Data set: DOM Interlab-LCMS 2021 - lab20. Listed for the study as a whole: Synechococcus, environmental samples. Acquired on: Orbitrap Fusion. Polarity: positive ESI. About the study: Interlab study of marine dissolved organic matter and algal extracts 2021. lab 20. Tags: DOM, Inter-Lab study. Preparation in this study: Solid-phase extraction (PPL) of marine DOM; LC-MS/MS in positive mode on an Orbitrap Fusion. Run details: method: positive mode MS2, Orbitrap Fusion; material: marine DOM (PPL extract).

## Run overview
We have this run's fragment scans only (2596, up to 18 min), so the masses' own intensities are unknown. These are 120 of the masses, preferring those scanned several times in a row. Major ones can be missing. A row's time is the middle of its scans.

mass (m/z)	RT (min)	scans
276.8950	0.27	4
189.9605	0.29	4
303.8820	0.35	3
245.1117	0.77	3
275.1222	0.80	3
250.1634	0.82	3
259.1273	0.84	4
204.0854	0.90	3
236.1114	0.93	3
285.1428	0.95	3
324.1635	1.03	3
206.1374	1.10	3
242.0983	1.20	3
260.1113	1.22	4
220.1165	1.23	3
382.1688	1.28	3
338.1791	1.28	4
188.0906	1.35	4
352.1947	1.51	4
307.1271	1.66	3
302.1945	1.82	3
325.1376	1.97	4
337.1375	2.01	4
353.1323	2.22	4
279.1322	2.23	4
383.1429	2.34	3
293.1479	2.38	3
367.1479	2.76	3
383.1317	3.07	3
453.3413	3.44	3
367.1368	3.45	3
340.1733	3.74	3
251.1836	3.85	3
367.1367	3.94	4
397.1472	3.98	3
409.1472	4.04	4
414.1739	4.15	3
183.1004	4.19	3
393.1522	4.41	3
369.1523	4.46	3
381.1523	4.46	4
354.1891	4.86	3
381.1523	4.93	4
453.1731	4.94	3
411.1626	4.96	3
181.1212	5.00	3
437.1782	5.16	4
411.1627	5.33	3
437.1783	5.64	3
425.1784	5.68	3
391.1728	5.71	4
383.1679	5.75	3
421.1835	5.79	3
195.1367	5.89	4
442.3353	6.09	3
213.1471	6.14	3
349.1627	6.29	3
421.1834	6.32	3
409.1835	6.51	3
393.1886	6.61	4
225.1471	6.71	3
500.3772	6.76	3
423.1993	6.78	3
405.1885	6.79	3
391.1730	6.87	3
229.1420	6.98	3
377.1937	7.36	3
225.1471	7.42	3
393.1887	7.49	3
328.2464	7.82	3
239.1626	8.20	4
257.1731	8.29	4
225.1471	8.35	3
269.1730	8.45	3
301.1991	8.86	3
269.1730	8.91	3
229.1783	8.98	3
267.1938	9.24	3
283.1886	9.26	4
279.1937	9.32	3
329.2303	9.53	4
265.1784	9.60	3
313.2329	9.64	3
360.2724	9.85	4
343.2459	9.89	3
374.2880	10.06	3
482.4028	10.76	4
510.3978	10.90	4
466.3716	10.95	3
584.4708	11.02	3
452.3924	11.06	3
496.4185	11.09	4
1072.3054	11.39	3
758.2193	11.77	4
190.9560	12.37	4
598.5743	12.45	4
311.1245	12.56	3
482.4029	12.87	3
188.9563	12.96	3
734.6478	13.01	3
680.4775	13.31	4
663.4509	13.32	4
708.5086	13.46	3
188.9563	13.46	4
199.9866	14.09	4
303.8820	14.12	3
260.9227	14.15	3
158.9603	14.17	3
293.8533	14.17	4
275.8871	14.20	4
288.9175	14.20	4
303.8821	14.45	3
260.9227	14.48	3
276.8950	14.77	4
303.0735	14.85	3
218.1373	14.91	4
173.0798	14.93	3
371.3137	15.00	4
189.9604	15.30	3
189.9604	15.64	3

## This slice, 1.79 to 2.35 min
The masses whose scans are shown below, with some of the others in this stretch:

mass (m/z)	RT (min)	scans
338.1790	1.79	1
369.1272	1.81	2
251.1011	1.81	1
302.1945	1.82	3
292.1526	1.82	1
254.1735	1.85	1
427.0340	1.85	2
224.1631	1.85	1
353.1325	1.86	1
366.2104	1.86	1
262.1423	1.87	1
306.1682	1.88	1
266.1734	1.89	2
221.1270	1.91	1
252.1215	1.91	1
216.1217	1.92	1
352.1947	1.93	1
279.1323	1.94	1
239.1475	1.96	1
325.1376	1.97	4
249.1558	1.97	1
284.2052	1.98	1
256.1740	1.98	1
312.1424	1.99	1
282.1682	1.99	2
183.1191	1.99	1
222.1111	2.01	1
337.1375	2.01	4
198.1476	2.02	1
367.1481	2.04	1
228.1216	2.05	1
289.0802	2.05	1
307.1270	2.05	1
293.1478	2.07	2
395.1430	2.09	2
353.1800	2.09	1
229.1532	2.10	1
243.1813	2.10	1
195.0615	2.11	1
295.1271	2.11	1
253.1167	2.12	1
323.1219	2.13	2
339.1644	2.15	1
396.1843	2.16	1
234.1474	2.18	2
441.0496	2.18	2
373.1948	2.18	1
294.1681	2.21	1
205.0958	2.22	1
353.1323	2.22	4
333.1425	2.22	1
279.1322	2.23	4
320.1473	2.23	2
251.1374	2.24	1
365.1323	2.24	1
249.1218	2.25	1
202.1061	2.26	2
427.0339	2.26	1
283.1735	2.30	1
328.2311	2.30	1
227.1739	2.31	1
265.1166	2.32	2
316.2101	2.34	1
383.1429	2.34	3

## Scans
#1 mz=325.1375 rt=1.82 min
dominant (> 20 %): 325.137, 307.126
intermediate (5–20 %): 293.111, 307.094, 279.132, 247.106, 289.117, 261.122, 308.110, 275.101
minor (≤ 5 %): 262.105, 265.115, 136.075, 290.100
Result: Likely formula C15H20N2O6 ([M+H]+, ion C15H21N2O6+). Estimated probability 0.78.
Assigned peaks:
- 136.075 C8H10NO+
- 247.106 C13H15N2O3+ loss of C2H6O3
- 261.122 C14H17N2O3+ loss of CH2O2 + H2O
- 262.105 C14H16NO4+ loss of CH5NO2
- 265.115 C13H17N2O4+ loss of C2H4O2
- 275.101 C14H15N2O4+
- 279.132 C14H19N2O4+ loss of CH2O2
- 290.100 C15H16NO5+ loss of H2O + NH3
- 293.111 C14H17N2O5+ loss of CH4O
- 307.126 C15H19N2O5+ loss of H2O
- 308.110 C15H18NO6+ loss of NH3
- 325.137 C15H21N2O6+ (precursor)

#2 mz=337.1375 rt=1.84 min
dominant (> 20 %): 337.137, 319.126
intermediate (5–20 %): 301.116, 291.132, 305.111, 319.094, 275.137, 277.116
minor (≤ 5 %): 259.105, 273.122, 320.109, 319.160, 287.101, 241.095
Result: Tentative composition C16H21N2O6+. Estimated probability 0.85.
Assigned peaks:
- 241.095 C14H13N2O2+
- 259.105 C14H15N2O3+ loss of C2H6O3
- 275.137 C15H19N2O3+ loss of CH2O3
- 277.116 C14H17N2O4+ loss of C2H4O2
- 287.101 C15H15N2O4+
- 291.132 C15H19N2O4+ loss of CH2O2
- 301.116 C16H17N2O4+ loss of 2 H2O
- 305.111 C15H17N2O5+ loss of CH4O
- 319.126 C16H19N2O5+ loss of H2O
- 337.137 C16H21N2O6+ (precursor)

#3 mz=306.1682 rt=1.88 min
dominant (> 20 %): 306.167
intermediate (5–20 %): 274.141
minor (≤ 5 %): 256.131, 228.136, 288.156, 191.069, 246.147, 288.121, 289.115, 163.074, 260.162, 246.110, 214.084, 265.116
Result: Likely formula C17H23NO4 ([M+H]+, ion C17H24NO4+). Estimated probability 0.71.
Assigned peaks:
- 163.074 C10H11O2+
- 191.069 C11H11O3+
- 228.136 C15H18NO+ loss of C2H6O3
- 246.110 C14H16NO3+ loss of C3H8O
- 246.147 C15H20NO2+ loss of C2H4O2
- 256.131 C16H18NO2+
- 260.162 C16H22NO2+ loss of CH2O2
- 274.141 C16H20NO3+ loss of CH4O
- 306.167 C17H24NO4+ (precursor)
Candidates for C17H23NO4 [M+H]+, with the chance of each:
- COC1CC=C2CCN3CCCC4(O)COC(=O)C=C4C23C1: 0.41
- COC1CC=C2CCN3CCCC4(CO)OC(=O)C=C4C23C1: 0.08
- other: 0.51

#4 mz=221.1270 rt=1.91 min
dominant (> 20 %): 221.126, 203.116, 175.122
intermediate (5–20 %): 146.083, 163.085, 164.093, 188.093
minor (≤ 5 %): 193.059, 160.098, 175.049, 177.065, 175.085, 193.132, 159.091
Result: Ion formula C12H17N2O2+; adduct and structure open. Estimated probability 1.00.
Assigned peaks:
- 146.083 C9H10N2+•
- 159.091 C10H11N2+ loss of C2H6O2
- 160.098 C10H12N2+•
- 163.085 C9H11N2O+ loss of C3H6O
- 164.093 C9H12N2O+•
- 175.085 C10H11N2O+ loss of C2H6O
- 175.122 C11H15N2+ loss of CH2O2
- 177.065 C9H9N2O2+ loss of C3H8
- 188.093 C11H12N2O+•
- 193.132 C11H17N2O+ loss of CO
- 203.116 C12H15N2O+ loss of H2O
- 221.126 C12H17N2O2+ (precursor)

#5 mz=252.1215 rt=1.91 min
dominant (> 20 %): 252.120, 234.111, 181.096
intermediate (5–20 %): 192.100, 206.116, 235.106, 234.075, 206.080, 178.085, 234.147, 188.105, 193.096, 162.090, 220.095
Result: Likely formula C13H17NO4 ([M+H]+, ion C13H18NO4+). Estimated probability 0.94.
Assigned peaks:
- 162.090 C10H12NO+ loss of C3H6O3
- 178.085 C10H12NO2+ loss of C3H6O2
- 188.105 C12H14NO+ loss of CH2O2 + H2O
- 192.100 C11H14NO2+ loss of C2H4O2
- 206.080 C11H12NO3+ loss of C2H6O
- 206.116 C12H16NO2+ loss of CH2O2
- 220.095 C12H14NO3+ loss of CH4O
- 234.111 C13H16NO3+ loss of H2O
- 252.120 C13H18NO4+ (precursor)

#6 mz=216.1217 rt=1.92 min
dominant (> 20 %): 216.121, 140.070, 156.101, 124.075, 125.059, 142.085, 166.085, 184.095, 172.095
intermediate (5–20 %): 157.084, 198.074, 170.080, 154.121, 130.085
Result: Ion formula C10H18NO4+; adduct and structure open. Estimated probability 1.00.
Assigned peaks:
- 124.075 C7H10NO+ loss of C3H8O3
- 125.059 C7H9O2+ loss of C3H9NO2
- 130.085 C6H12NO2+ loss of C4H6O2
- 140.070 C7H10NO2+ loss of C3H8O2
- 142.085 C7H12NO2+ loss of C3H6O2
- 154.121 C9H16NO+ loss of CH2O3
- 156.101 C8H14NO2+ loss of C2H4O2
- 157.084 C8H13O3+ loss of C2H5NO
- 166.085 C9H12NO2+
- 170.080 C8H12NO3+ loss of C2H6O
- 172.095 C8H14NO3+ loss of C2H4O
- 184.095 C9H14NO3+ loss of CH4O
- 216.121 C10H18NO4+ (precursor)

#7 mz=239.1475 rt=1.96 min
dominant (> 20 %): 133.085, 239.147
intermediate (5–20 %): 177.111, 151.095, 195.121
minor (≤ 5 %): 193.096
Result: [M+H]+ of C10H22O6: pentaethylene glycol, OCCOCCOCCOCCOCCO. Estimated probability 0.93. Class: Organooxygen compounds.
Assigned peaks:
- 133.085 C6H13O3+ (*CCOCCOCCO)
- 151.095 C6H15O4+ (*OCCOCCOCCO)
- 177.111 C8H17O4+ (*CCOCCOCCOCCO)
- 195.121 C8H19O5+ loss of C2H4O
- 239.147 C10H23O6+ (precursor)
Candidates for C10H22O6 [M+H]+, with the chance of each:
- pentaethylene glycol, OCCOCCOCCOCCOCCO: 0.93
- other: 0.07

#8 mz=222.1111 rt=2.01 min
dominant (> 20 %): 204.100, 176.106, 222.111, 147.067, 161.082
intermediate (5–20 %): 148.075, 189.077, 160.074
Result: Likely formula C12H15NO3 ([M+H]+, ion C12H16NO3+). Estimated probability 0.91.
Assigned peaks:
- 147.067 C9H9NO+•
- 148.075 C9H10NO+ loss of C3H6O2
- 160.074 C10H10NO+ loss of C2H6O2
- 161.082 C10H11NO+•
- 176.106 C11H14NO+ loss of CH2O2
- 204.100 C12H14NO2+ loss of H2O
- 222.111 C12H16NO3+ (precursor)

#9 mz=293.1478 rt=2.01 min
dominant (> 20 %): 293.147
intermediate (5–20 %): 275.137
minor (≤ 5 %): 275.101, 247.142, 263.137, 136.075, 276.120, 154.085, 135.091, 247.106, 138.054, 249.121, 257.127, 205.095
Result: Ion formula C15H21N2O4+; adduct and structure open. Estimated probability 0.94.
Assigned peaks:
- 135.091 C8H11N2+
- 136.075 C8H10NO+
- 138.054 C7H8NO2+
- 154.085 C8H12NO2+
- 205.095 C11H13N2O2+ loss of C4H8O2
- 247.106 C13H15N2O3+ loss of C2H6O
- 247.142 C14H19N2O2+ loss of CH2O2
- 249.121 C13H17N2O3+ loss of C2H4O
- 257.127 C15H17N2O2+ loss of 2 H2O
- 263.137 C14H19N2O3+ loss of CH2O
- 275.137 C15H19N2O3+ loss of H2O
- 276.120 C15H18NO4+ loss of NH3
- 293.147 C15H21N2O4+ (precursor)

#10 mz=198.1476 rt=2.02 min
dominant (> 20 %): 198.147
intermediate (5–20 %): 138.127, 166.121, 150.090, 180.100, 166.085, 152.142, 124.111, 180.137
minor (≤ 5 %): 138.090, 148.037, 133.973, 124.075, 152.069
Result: Ion formula C11H20NO2+; adduct and structure open. Estimated probability 0.99.
Assigned peaks:
- 124.075 C7H10NO+ loss of C4H10O
- 124.111 C8H14N+ loss of C3H6O2
- 138.090 C8H12NO+ loss of C3H8O
- 138.127 C9H16N+ loss of C2H4O2
- 150.090 C9H12NO+
- 152.142 C10H18N+ loss of CH2O2
- 166.121 C10H16NO+ loss of CH4O
- 180.137 C11H18NO+ loss of H2O
- 198.147 C11H20NO2+ (precursor)

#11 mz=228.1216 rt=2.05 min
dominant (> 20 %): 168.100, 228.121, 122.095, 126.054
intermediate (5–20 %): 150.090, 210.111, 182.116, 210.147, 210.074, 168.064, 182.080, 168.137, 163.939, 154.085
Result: Likely formula C11H17NO4 ([M+H]+, ion C11H18NO4+). Estimated probability 0.70.
Assigned peaks:
- 122.095 C8H12N+
- 126.054 C6H8NO2+
- 150.090 C9H12NO+ loss of C2H6O3
- 154.085 C8H12NO2+ loss of C3H6O2
- 168.064 C8H10NO3+ loss of C3H8O
- 168.100 C9H14NO2+ loss of C2H4O2
- 182.080 C9H12NO3+ loss of C2H6O
- 182.116 C10H16NO2+ loss of CH2O2
- 210.111 C11H16NO3+ loss of H2O
- 228.121 C11H18NO4+ (precursor)

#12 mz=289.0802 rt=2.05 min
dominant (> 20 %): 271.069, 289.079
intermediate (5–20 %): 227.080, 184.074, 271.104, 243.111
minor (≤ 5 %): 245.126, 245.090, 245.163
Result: Tentative composition C14H13N2O5+. Estimated probability 0.89.
Assigned peaks:
- 227.080 C13H11N2O2+ loss of CH2O3
- 245.090 C13H13N2O3+ loss of CO2
- 271.069 C14H11N2O4+ loss of H2O
- 289.079 C14H13N2O5+ (precursor)

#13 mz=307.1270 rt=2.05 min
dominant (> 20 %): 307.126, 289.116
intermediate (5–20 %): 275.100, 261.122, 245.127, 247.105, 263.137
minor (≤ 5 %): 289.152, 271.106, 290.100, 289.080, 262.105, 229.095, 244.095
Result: Ion formula C15H19N2O5+; adduct and structure open. Estimated probability 1.00.
Assigned peaks:
- 229.095 C13H13N2O2+ loss of C2H6O3
- 244.095 C14H14NO3+ loss of CH5NO2
- 245.127 C14H17N2O2+ loss of CH2O3
- 247.105 C13H15N2O3+ loss of C2H4O2
- 261.122 C14H17N2O3+ loss of CH2O2
- 262.105 C14H16NO4+ loss of CH3NO
- 263.137 C14H19N2O3+ loss of CO2
- 271.106 C15H15N2O3+ loss of 2 H2O
- 275.100 C14H15N2O4+ loss of CH4O
- 289.116 C15H17N2O4+ loss of H2O
- 290.100 C15H16NO5+ loss of NH3
- 307.126 C15H19N2O5+ (precursor)

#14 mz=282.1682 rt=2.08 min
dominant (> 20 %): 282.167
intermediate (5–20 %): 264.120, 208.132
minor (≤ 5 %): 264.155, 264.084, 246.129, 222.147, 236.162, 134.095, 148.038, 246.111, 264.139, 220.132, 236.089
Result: Likely formula C15H23NO4 ([M+H]+, ion C15H24NO4+).

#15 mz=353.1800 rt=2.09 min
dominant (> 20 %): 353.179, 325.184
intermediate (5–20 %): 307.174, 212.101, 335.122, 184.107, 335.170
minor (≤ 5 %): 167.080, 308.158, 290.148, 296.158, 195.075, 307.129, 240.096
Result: Ion formula C16H25N4O5+; adduct and structure open. Estimated probability 1.00.
Assigned peaks:
- 167.080 C8H11N2O2+
- 184.107 C8H14N3O2+
- 195.075 C9H11N2O3+
- 212.101 C9H14N3O3+
- 240.096 C10H14N3O4+
- 290.148 C15H20N3O3+ loss of CH5NO2
- 296.158 C14H22N3O4+ loss of C2H3NO
- 307.174 C15H23N4O3+ loss of CH2O2
- 308.158 C15H22N3O4+ loss of CH3NO
- 325.184 C15H25N4O4+ loss of CO
- 353.179 C16H25N4O5+ (precursor)

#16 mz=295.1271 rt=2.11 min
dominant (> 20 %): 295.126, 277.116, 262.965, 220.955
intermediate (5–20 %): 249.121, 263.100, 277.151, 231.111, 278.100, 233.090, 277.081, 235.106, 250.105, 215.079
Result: Tentative composition C14H19N2O5+. A better scan would help confirm this. Estimated probability 0.84.
Assigned peaks:
- 215.079 C12H11N2O2+
- 231.111 C13H15N2O2+ loss of CH2O2 + H2O
- 233.090 C12H13N2O3+ loss of C2H6O2
- 235.106 C12H15N2O3+ loss of C2H4O2
- 249.121 C13H17N2O3+ loss of CH2O2
- 250.105 C13H16NO4+ loss of CH3NO
- 263.100 C13H15N2O4+ loss of CH4O
- 277.116 C14H17N2O4+ loss of H2O
- 278.100 C14H16NO5+ loss of NH3
- 295.126 C14H19N2O5+ (precursor)

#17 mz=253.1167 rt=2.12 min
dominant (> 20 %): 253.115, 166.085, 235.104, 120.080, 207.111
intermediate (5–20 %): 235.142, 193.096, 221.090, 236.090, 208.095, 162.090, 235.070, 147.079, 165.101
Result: Likely formula C12H16N2O4 ([M+H]+, ion C12H17N2O4+). Estimated probability 0.91. Class: Carboxylic acids and derivatives.
Assigned peaks:
- 120.080 C8H10N+
- 147.079 C10H11O+
- 162.090 C10H12NO+ loss of C2H5NO3
- 165.101 C9H13N2O+ loss of C3H4O3
- 166.085 C9H12NO2+ loss of C3H5NO2
- 193.096 C10H13N2O2+ loss of C2H4O2
- 207.111 C11H15N2O2+ loss of CH2O2
- 208.095 C11H14NO3+ loss of CH3NO
- 221.090 C11H13N2O3+ loss of CH4O
- 236.090 C12H14NO4+ loss of NH3
- 253.115 C12H17N2O4+ (precursor)

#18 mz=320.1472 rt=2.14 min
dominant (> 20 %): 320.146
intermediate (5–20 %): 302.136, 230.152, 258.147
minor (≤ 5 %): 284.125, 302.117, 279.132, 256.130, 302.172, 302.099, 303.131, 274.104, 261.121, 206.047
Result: Likely formula C17H21NO5 ([M+H]+, ion C17H22NO5+). Estimated probability 0.82.
Assigned peaks:
- 230.152 C15H20NO+ loss of C2H2O4
- 256.130 C16H18NO2+ loss of CH2O2 + H2O
- 258.147 C16H20NO2+ loss of CH2O3
- 274.104 C15H16NO4+ loss of C2H6O
- 284.125 C17H18NO3+ loss of 2 H2O
- 302.136 C17H20NO4+ loss of H2O
- 320.146 C17H22NO5+ (precursor)

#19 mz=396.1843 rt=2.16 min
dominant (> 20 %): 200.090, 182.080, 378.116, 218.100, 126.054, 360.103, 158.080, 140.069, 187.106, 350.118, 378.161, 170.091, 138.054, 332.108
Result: Likely formula C16H29NO10 ([M+H]+, ion C16H30NO10+). Estimated probability 0.83.
Assigned peaks:
- 126.054 C6H8NO2+
- 138.054 C7H8NO2+
- 140.069 C7H10NO2+
- 158.080 C7H12NO3+
- 182.080 C9H12NO3+
- 200.090 C9H14NO4+
- 218.100 C9H16NO5+
- 332.108 C14H20O9+•
- 350.118 C14H22O10+•

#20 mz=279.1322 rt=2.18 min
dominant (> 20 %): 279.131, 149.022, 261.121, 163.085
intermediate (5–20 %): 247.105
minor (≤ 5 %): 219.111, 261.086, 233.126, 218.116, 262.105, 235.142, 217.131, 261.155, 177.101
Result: Ion formula C14H19N2O4+; adduct and structure open. Estimated probability 0.97.
Assigned peaks:
- 149.022 C8H5O3+
- 163.085 C9H11N2O+
- 217.131 C13H17N2O+ loss of CH2O3
- 218.116 C13H16NO2+ loss of CH3NO2
- 219.111 C12H15N2O2+ loss of C2H4O2
- 233.126 C13H17N2O2+ loss of CH2O2
- 235.142 C13H19N2O2+ loss of CO2
- 247.105 C13H15N2O3+ loss of CH4O
- 261.121 C14H17N2O3+ loss of H2O
- 262.105 C14H16NO4+ loss of NH3
- 279.131 C14H19N2O4+ (precursor)

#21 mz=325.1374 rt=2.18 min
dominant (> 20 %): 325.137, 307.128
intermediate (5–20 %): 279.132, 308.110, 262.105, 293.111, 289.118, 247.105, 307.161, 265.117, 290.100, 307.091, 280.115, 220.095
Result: Ion formula C15H21N2O6+; adduct and structure open. Estimated probability 0.99.
Assigned peaks:
- 220.095 C12H14NO3+
- 247.105 C13H15N2O3+ loss of C2H6O3
- 262.105 C14H16NO4+ loss of CH5NO2
- 265.117 C13H17N2O4+ loss of C2H4O2
- 279.132 C14H19N2O4+ loss of CH2O2
- 280.115 C14H18NO5+ loss of CH3NO
- 290.100 C15H16NO5+ loss of H2O + NH3
- 293.111 C14H17N2O5+ loss of CH4O
- 308.110 C15H18NO6+ loss of NH3
- 325.137 C15H21N2O6+ (precursor)

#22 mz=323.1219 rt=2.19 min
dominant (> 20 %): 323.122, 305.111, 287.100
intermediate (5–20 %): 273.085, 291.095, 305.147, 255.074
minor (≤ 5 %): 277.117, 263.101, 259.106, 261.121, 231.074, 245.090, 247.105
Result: Ion formula C15H19N2O6+; adduct and structure open. Estimated probability 1.00.
Assigned peaks:
- 231.074 C12H11N2O3+ loss of C3H8O3
- 245.090 C13H13N2O3+ loss of C2H6O3
- 247.105 C13H15N2O3+ loss of C2H4O3
- 255.074 C14H11N2O3+
- 259.106 C14H15N2O3+ loss of CH2O2 + H2O
- 261.121 C14H17N2O3+ loss of CH2O3
- 263.101 C13H15N2O4+ loss of C2H4O2
- 273.085 C14H13N2O4+
- 277.117 C14H17N2O4+ loss of CH2O2
- 287.100 C15H15N2O4+ loss of 2 H2O
- 291.095 C14H15N2O5+ loss of CH4O
- 305.111 C15H17N2O5+ loss of H2O
- 323.122 C15H19N2O6+ (precursor)

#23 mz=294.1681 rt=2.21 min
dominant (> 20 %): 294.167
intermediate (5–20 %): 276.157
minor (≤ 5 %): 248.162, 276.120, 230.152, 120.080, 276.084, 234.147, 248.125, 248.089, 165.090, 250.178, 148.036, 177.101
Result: Ion formula C16H24NO4+; adduct and structure open. Estimated probability 1.00.
Assigned peaks:
- 120.080 C8H10N+
- 165.090 C10H13O2+
- 230.152 C15H20NO+ loss of CH2O2 + H2O
- 234.147 C14H20NO2+ loss of C2H4O2
- 248.162 C15H22NO2+ loss of CH2O2
- 250.178 C15H24NO2+ loss of CO2
- 276.157 C16H22NO3+ loss of H2O
- 294.167 C16H24NO4+ (precursor)

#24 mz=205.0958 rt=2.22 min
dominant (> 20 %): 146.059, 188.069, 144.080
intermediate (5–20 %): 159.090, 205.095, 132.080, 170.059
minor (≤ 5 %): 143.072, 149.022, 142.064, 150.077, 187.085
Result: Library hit: Tryptophan; C11H12N2O2; [M+H]+; NC(Cc1c[nH]c2ccccc12)C(=O)O. Could also be O=C(O)CNCc1c[nH]c2ccccc12.
Assigned peaks:
- 132.080 C9H10N+ loss of C2H3NO2
- 142.064 C10H8N+ loss of CH5NO2
- 144.080 C10H10N+ loss of CH3NO2
- 146.059 C9H8NO+ loss of C2H5NO
- 159.090 C10H11N2+ loss of CH2O2
- 170.059 C11H8NO+ loss of H2O + NH3
- 188.069 C11H10NO2+ loss of NH3
- 205.095 C11H13N2O2+ (precursor)

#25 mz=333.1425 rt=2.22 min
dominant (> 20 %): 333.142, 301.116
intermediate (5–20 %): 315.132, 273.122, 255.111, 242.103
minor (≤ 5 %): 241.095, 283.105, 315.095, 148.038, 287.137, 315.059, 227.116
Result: Ion formula C17H21N2O5+; adduct and structure open. Estimated probability 1.00.
Assigned peaks:
- 148.038 C8H6NO2+
- 241.095 C14H13N2O2+ loss of C3H8O3
- 255.111 C15H15N2O2+ loss of C2H6O3
- 273.122 C15H17N2O3+ loss of C2H4O2
- 283.105 C16H15N2O3+
- 301.116 C16H17N2O4+ loss of CH4O
- 315.132 C17H19N2O4+ loss of H2O
- 333.142 C17H21N2O5+ (precursor)

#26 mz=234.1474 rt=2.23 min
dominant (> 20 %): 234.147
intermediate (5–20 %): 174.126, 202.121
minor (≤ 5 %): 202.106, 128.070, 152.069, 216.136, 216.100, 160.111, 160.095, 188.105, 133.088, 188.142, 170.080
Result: Ion formula C14H20NO2+; adduct and structure open. Estimated probability 0.99.
Assigned peaks:
- 128.070 C6H10NO2+
- 152.069 C8H10NO2+ loss of C6H10
- 160.111 C11H14N+ loss of C3H6O2
- 174.126 C12H16N+ loss of C2H4O2
- 188.105 C12H14NO+ loss of C2H6O
- 188.142 C13H18N+ loss of CH2O2
- 202.121 C13H16NO+ loss of CH4O
- 216.136 C14H18NO+ loss of H2O
- 234.147 C14H20NO2+ (precursor)

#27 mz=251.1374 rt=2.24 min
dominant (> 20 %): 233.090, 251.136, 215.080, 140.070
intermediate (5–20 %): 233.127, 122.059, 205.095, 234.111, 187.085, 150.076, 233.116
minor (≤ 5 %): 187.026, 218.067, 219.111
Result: Tentative composition C13H19N2O3+.

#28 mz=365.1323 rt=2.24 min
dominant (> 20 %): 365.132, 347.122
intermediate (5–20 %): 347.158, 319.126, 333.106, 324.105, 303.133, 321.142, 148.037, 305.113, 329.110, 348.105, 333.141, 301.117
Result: Likely formula C17H20N2O7 ([M+H]+, ion C17H21N2O7+).

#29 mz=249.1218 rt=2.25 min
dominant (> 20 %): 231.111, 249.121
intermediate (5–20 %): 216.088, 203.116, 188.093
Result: Likely formula C13H16N2O3 ([M+H]+, ion C13H17N2O3+). Estimated probability 0.89.
Assigned peaks:
- 203.116 C12H15N2O+ loss of CH2O2
- 216.088 C12H12N2O2+•
- 231.111 C13H15N2O2+ loss of H2O
- 249.121 C13H17N2O3+ (precursor)
Candidates for C13H16N2O3 [M+H]+, with the chance of each:
- Cc1c(N)c(O)c2c(C)c3n(c2c1O)CCC3O: 0.05
- Cc1c(CO)c2c(n1C)C(=O)C=C(N(C)C)C2=O: 0.05
- CC1=C(N2CC2)C(=O)C(CCO)=C(N2CC2)C1=O: 0.03
- other: 0.87

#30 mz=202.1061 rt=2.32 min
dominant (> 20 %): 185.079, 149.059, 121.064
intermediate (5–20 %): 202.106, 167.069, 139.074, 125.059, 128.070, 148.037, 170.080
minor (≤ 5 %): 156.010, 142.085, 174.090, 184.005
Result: Ion formula C9H16NO4+; adduct and structure open. Estimated probability 0.99.
Assigned peaks:
- 121.064 C8H9O+
- 125.059 C7H9O2+ loss of C2H7NO2
- 128.070 C6H10NO2+ loss of C3H6O2
- 139.074 C8H11O2+ loss of CH5NO2
- 142.085 C7H12NO2+ loss of C2H4O2
- 149.059 C9H9O2+ loss of 2 H2O + NH3
- 167.069 C9H11O3+ loss of H2O + NH3
- 170.080 C8H12NO3+ loss of CH4O
- 185.079 C9H13O4+ loss of NH3
- 202.106 C9H16NO4+ (precursor)

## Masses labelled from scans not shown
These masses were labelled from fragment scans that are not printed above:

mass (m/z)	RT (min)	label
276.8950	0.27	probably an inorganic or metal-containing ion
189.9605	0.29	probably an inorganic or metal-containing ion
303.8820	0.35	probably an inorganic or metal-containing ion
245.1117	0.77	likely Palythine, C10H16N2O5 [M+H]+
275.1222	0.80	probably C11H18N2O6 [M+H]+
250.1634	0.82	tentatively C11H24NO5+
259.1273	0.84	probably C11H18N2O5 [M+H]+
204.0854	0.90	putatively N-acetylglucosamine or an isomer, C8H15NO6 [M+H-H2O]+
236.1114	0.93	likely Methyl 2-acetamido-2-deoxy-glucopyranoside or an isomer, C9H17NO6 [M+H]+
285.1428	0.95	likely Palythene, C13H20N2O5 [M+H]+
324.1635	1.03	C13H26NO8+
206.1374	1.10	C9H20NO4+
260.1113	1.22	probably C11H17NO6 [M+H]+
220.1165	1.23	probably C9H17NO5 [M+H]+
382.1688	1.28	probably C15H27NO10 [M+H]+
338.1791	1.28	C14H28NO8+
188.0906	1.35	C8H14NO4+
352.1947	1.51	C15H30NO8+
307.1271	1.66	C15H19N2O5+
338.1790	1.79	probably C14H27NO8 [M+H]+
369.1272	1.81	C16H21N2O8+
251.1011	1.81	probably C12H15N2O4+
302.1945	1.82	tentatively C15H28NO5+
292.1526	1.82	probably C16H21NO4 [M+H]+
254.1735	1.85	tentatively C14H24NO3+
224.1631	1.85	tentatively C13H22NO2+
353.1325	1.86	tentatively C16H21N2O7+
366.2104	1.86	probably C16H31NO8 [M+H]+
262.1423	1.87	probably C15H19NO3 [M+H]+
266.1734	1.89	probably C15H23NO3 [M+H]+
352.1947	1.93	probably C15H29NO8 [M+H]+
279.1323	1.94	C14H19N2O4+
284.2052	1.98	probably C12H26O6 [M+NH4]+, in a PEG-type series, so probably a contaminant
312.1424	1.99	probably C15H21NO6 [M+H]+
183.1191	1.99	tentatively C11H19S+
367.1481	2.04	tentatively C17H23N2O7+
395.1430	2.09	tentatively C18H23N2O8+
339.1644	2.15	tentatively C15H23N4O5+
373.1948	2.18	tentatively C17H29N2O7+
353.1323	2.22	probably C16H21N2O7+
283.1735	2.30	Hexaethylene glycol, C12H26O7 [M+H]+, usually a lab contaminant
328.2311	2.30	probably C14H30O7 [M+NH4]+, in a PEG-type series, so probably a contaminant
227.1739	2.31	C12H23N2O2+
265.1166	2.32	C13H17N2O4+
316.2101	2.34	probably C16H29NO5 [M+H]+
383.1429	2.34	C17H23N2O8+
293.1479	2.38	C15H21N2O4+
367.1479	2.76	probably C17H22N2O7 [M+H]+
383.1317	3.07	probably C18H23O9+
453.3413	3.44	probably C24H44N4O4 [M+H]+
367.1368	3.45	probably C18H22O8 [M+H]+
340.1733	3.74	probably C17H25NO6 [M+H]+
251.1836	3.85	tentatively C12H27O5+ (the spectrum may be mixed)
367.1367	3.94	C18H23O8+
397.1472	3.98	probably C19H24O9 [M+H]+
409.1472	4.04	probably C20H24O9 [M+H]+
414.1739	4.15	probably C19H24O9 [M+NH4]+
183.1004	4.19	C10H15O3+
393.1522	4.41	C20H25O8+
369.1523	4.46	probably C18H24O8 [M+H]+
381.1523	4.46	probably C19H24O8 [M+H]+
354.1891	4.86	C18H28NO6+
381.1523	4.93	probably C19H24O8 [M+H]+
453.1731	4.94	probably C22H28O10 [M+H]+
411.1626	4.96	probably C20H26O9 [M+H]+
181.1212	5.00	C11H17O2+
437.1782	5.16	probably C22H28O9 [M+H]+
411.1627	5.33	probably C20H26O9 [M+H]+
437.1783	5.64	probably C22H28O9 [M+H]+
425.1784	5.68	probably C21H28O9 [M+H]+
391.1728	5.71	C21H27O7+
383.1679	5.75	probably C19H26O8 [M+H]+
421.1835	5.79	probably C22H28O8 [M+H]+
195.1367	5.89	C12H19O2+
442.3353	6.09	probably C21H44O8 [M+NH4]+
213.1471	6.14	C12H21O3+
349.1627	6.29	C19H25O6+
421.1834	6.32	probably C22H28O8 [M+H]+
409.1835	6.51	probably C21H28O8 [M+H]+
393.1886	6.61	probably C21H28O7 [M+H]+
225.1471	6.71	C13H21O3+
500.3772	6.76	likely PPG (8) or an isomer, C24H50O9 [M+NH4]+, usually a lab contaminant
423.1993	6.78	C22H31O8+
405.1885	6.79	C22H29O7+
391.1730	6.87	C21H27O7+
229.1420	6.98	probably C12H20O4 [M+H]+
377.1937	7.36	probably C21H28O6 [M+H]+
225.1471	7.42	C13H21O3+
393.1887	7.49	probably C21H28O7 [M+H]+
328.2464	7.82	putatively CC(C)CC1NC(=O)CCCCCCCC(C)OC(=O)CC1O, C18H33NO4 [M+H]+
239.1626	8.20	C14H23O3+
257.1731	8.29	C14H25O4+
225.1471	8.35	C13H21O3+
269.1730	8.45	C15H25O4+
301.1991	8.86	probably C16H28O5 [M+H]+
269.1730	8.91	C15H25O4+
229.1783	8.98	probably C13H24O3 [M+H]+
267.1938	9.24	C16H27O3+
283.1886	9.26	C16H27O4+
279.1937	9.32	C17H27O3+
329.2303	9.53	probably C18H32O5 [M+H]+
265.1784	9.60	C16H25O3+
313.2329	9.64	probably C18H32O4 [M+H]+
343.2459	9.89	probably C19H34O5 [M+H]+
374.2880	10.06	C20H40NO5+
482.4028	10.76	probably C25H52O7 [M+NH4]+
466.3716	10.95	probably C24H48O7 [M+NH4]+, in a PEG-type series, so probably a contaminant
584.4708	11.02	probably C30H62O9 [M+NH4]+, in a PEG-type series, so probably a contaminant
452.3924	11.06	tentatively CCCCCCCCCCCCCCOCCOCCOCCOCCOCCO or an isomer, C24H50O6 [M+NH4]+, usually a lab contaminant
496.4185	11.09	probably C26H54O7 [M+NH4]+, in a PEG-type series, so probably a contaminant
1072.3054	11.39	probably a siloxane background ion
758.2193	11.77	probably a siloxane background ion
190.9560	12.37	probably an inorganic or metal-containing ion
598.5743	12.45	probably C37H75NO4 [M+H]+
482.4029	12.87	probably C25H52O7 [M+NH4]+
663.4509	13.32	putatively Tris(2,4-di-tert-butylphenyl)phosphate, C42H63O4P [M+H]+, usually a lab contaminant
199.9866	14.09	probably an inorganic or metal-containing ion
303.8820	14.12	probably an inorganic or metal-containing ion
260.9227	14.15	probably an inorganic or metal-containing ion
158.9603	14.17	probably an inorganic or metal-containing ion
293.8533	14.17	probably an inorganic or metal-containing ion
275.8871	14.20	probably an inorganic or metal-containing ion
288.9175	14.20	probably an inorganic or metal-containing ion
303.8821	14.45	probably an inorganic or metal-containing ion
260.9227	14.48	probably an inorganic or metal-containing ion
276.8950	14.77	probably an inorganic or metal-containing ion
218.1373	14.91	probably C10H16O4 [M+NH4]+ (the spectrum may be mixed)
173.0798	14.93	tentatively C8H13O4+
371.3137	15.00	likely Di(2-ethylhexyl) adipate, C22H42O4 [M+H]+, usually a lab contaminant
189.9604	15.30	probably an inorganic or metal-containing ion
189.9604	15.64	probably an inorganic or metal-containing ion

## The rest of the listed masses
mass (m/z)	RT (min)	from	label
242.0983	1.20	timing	probably [M+Na]+ of the molecule that gives 220.1165 (C9H17NO5)
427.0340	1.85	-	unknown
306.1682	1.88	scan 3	probably C17H23NO4 [M+H]+
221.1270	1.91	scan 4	C12H17N2O2+
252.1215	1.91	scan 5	probably C13H17NO4 [M+H]+
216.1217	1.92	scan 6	C10H18NO4+
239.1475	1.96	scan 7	pentaethylene glycol, C10H22O6 [M+H]+, usually a lab contaminant
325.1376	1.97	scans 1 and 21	probably C15H20N2O6 [M+H]+
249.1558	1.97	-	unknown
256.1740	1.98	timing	probably [M+NH4]+ of the molecule that gives 239.1475 (pentaethylene glycol), usually a lab contaminant
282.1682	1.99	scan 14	probably C15H23NO4 [M+H]+
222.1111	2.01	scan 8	probably C12H15NO3 [M+H]+
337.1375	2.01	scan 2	tentatively C16H21N2O6+
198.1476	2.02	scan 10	C11H20NO2+
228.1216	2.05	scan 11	probably C11H17NO4 [M+H]+
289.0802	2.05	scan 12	tentatively C14H13N2O5+
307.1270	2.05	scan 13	C15H19N2O5+
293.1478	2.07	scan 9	C15H21N2O4+
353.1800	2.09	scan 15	C16H25N4O5+
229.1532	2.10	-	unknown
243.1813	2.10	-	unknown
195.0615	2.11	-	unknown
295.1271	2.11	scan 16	tentatively C14H19N2O5+
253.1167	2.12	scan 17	probably C12H16N2O4 [M+H]+
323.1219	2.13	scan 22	C15H19N2O6+
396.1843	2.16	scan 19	probably C16H29NO10 [M+H]+
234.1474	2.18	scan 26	C14H20NO2+
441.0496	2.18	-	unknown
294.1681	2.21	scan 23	C16H24NO4+
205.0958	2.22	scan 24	putatively Tryptophan or an isomer, C11H12N2O2 [M+H]+
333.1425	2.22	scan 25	C17H21N2O5+
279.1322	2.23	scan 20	C14H19N2O4+
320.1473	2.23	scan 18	probably C17H21NO5 [M+H]+
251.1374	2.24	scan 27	tentatively C13H19N2O3+
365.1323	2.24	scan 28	probably C17H20N2O7 [M+H]+
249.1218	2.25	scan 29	probably C13H16N2O3 [M+H]+
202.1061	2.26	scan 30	C9H16NO4+
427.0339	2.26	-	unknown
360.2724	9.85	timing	probably [M+NH4]+ of the molecule that gives 343.2459 (C19H34O5)
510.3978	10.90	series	likely an ethoxylated polymer, in a series with steps of C2H4O
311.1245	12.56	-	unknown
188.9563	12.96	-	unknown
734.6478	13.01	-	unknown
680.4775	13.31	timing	probably [M+NH4]+ of the molecule that gives 663.4509 (putatively Tris(2,4-di-tert-butylphenyl)phosphate), usually a lab contaminant
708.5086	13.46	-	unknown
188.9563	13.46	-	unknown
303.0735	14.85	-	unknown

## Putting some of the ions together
- At 1.23 min, 2 masses probably come from one molecule, C9H17NO5: 220.1165 [M+H]+ and 242.0983 [M+Na]+.
- At 1.96 min, 2 masses probably come from one molecule, pentaethylene glycol (C10H22O6), usually a lab contaminant: 239.1475 [M+H]+ and 256.1740 [M+NH4]+.
- At 9.89 min, 2 masses probably come from one molecule, C19H34O5: 343.2459 [M+H]+ and 360.2724 [M+NH4]+.
- At 13.32 min, 2 masses probably come from one molecule, putatively Tris(2,4-di-tert-butylphenyl)phosphate (C42H63O4P), usually a lab contaminant: 663.4509 [M+H]+ and 680.4775 [M+NH4]+.